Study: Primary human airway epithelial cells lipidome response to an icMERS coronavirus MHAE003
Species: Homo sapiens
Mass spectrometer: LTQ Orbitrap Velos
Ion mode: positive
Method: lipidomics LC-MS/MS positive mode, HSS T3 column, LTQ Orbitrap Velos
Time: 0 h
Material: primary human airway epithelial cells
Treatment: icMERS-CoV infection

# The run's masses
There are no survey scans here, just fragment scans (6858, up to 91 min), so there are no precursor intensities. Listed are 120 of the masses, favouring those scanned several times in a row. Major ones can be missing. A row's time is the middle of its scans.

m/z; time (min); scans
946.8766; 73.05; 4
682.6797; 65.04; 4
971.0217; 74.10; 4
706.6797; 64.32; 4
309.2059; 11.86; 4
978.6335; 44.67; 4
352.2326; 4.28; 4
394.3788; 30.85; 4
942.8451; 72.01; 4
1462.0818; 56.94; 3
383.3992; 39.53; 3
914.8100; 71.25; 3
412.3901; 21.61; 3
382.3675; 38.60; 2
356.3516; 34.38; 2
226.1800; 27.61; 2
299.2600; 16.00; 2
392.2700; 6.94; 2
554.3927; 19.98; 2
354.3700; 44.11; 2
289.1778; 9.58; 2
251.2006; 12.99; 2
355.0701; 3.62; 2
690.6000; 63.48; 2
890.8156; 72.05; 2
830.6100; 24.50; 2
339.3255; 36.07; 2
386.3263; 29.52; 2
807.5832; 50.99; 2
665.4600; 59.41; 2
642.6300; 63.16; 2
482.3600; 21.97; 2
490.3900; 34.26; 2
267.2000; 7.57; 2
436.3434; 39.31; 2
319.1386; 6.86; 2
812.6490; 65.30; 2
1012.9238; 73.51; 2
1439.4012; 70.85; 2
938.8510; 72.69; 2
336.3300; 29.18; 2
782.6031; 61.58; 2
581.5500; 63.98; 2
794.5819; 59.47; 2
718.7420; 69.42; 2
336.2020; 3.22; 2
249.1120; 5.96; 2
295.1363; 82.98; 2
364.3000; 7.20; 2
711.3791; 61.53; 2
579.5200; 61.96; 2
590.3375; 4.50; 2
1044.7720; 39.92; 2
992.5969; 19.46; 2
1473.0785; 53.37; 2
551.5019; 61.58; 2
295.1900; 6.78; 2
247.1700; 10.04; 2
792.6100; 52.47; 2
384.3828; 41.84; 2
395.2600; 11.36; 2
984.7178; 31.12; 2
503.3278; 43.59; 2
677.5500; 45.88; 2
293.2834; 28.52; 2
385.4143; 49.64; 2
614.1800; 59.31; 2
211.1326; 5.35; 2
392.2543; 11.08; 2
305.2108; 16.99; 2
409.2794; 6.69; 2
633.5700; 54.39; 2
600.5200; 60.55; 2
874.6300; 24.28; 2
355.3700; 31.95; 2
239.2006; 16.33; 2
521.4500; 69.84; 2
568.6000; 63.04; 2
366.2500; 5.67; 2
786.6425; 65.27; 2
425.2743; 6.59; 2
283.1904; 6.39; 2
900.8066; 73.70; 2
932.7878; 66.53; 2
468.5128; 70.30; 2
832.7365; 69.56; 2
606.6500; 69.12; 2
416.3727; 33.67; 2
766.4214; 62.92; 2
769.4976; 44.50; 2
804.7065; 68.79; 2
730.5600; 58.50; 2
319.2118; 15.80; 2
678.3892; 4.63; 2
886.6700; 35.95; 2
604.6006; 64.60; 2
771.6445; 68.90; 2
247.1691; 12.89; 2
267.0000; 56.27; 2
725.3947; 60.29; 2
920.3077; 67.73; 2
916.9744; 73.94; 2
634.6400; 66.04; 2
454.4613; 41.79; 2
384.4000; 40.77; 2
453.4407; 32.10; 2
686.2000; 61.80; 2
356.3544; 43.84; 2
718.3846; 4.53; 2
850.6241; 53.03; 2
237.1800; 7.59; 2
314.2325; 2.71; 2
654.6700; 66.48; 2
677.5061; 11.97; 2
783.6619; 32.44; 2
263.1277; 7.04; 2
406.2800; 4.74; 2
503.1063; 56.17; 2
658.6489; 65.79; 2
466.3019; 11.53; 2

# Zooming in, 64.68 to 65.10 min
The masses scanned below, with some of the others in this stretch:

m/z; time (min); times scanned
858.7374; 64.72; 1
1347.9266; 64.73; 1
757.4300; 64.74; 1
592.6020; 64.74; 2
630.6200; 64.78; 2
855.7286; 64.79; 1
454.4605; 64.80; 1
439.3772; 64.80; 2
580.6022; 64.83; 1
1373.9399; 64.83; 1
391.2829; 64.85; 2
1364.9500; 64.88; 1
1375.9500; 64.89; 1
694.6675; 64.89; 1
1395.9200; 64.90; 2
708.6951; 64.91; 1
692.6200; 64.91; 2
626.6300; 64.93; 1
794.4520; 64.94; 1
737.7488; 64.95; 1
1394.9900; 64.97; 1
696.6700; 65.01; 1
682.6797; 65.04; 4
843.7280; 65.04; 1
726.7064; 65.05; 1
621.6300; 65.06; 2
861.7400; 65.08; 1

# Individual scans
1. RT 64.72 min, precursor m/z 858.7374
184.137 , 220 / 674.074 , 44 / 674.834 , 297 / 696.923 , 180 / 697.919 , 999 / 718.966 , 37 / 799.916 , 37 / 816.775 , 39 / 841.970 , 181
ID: Tentative composition C50H100NO9+. Much of the strong signal is not assigned to this ion.

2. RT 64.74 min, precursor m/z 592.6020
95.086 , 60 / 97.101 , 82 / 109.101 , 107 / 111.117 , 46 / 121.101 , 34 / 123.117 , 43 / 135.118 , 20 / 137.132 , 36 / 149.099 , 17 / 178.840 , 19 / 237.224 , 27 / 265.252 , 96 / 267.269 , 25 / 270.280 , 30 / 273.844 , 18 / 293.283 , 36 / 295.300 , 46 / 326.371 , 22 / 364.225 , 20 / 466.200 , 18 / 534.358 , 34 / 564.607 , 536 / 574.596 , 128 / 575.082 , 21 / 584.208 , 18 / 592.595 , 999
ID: Ranked ion formulas (unconfirmed): C39H78NO2+ 0.72. Under C39H78NO2+: assigned product ions: 564.607 C38H78NO+, 295.300 C20H39O+, 293.283 C20H37O+, 270.280 C17H36NO+, 267.269 C18H35O+, 265.252 C18H33O+, 137.132 C10H17+, 123.117 C9H15+, 121.101 C9H13+, 111.117 C8H15+, 109.101 C8H13+, 97.101 C7H13+, 95.086 C7H11+. Neutral losses: CO to 564.607.

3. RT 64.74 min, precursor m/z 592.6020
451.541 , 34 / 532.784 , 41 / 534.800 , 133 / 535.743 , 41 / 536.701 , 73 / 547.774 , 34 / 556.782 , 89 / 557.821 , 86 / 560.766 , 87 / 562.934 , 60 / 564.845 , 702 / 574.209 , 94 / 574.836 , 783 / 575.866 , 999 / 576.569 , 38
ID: Likely inorganic or metal-containing ion. Confidence 0.65.

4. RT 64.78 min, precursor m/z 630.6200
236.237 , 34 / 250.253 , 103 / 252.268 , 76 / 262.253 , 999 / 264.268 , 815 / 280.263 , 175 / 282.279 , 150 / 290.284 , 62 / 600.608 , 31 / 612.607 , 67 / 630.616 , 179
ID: Level 3: Cer 42:2;O2 | C42H81NO3 | [M+H-H2O]+. Only the total of carbons and double bonds is known.
Peak assignments: 630.616: precursor | 612.607: C42H78NO+ | 290.284: C20H36N+ | 282.279: C18H36NO+ | 280.263: C18H34NO+ | 264.268: C18H34N+ | 262.253: C18H32N+ | 252.268: C17H34N+ | 250.253: C17H32N+

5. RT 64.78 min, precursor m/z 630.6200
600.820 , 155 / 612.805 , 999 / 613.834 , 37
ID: The ion is C42H80NO2+. A better scan would help confirm this. Much of the strong signal is not assigned to this ion.

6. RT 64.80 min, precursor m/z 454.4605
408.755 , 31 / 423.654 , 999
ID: Tentative composition C29H60NO2+. Much of the strong signal is not assigned to this ion.

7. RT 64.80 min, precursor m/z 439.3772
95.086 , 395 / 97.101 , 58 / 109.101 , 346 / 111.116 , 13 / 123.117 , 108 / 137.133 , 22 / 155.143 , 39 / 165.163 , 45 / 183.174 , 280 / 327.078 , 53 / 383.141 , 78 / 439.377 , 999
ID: Tentative composition C27H51O4+. Confidence 0.80.
Peak assignments: 439.377: precursor | 183.174: C12H23O+ | 165.163: C12H21+ | 155.143: C10H19O+ | 137.133: C10H17+ | 123.117: C9H15+ | 109.101: C8H13+ | 97.101: C7H13+ | 95.086: C7H11+

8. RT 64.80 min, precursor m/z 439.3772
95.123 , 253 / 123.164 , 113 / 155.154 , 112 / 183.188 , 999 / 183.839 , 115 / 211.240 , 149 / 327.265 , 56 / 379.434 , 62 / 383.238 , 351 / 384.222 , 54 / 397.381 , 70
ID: Tentative composition C27H51O4+. A better scan would help confirm this. Much of the strong signal is not assigned to this ion.

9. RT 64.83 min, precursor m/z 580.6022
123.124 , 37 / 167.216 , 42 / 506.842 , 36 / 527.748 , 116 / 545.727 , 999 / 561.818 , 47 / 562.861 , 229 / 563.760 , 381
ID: Tentative composition C38H78NO2+. A better scan would help confirm this. Much of the strong signal is not assigned to this ion.

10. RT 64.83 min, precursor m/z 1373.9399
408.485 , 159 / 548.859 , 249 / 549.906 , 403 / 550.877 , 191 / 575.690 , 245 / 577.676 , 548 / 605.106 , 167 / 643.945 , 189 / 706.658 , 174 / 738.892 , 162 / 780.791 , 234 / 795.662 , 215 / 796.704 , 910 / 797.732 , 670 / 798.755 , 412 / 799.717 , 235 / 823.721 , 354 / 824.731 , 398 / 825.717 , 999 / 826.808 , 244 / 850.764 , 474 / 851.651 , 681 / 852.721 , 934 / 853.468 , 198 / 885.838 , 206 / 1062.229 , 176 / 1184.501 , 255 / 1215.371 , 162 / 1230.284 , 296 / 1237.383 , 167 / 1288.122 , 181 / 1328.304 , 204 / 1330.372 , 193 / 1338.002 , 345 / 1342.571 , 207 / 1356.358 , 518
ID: Tentative composition C75H139O17P2+. Another ion of the same compound would help confirm this. Much of the strong signal is not assigned to this ion.

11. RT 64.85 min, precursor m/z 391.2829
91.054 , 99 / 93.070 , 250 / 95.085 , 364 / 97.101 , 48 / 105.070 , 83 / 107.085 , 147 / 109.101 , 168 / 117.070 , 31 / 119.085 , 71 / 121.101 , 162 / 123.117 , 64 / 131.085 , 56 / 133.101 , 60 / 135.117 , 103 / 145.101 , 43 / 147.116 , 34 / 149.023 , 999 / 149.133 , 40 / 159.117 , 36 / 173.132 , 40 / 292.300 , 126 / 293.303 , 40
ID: Tentative composition C24H39O4+. Confidence 0.89.
Peak assignments: 173.132: C13H17+ | 149.133: C11H17+ | 149.023: C8H5O3+ | 145.101: C11H13+ | 135.117: C10H15+ | 133.101: C10H13+ | 131.085: C10H11+ | 123.117: C9H15+ | 121.101: C9H13+ | 119.085: C9H11+ | 109.101: C8H13+ | 107.085: C8H11+ | 105.070: C8H9+ | 97.101: C7H13+ | 95.085: C7H11+ | 93.070: C7H9+ | 91.054: C7H7+

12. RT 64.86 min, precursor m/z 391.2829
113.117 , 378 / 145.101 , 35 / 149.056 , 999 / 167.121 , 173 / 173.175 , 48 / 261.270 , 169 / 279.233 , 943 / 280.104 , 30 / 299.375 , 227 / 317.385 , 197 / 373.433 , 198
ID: Tentative composition C24H39O4+. A better scan would help confirm this. Much of the strong signal is not assigned to this ion.

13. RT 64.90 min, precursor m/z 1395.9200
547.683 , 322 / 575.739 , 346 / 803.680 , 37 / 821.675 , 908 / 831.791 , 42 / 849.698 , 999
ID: Tentative composition C75H138NaO17P2+. A better scan would help confirm this. Much of the strong signal is not assigned to this ion.

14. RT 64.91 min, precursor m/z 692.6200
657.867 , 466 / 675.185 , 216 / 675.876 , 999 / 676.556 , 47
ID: Likely inorganic or metal-containing ion. Confidence 0.65.

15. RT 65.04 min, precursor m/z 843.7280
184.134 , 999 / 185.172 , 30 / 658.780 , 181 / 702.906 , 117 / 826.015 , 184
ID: Tentative composition C49H100N2O6P+. A better scan would help confirm this. Confidence 0.75.
Peak assignments: 184.134: C10H18NO2+

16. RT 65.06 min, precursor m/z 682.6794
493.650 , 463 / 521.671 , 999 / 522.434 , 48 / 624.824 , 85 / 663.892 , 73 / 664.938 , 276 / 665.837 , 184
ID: Likely inorganic or metal-containing ion. Confidence 0.65.

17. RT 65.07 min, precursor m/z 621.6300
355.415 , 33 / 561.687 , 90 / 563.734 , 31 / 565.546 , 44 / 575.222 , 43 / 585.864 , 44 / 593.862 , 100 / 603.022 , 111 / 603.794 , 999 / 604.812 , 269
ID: Likely inorganic or metal-containing ion. Confidence 0.65.

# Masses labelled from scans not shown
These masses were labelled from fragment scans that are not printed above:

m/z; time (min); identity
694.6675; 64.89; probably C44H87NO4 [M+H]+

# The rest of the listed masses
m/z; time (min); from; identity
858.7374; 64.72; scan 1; tentatively C50H100NO9+ (the spectrum may be mixed)
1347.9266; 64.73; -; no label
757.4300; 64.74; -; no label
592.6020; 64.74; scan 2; no label
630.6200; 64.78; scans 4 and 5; Cer 42:2;O2, C42H81NO3 [M+H-H2O]+
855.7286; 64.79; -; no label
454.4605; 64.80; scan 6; tentatively C29H60NO2+ (the spectrum may be mixed)
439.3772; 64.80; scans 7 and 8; tentatively C27H51O4+
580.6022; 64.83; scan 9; tentatively C38H78NO2+ (the spectrum may be mixed)
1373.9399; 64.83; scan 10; tentatively C75H139O17P2+ (the spectrum may be mixed)
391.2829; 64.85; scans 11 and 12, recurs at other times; tentatively C24H39O4+ (perhaps background, or a peak's tail)
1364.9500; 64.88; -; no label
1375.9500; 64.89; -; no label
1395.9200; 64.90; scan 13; tentatively C75H138NaO17P2+ (the spectrum may be mixed)
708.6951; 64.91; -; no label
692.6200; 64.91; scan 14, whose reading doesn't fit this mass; no label
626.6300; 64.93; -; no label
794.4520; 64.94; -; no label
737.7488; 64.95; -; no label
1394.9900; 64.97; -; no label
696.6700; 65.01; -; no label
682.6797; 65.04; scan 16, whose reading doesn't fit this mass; no label
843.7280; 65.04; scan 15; tentatively C49H100N2O6P+
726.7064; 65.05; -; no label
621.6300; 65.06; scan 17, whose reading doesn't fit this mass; no label
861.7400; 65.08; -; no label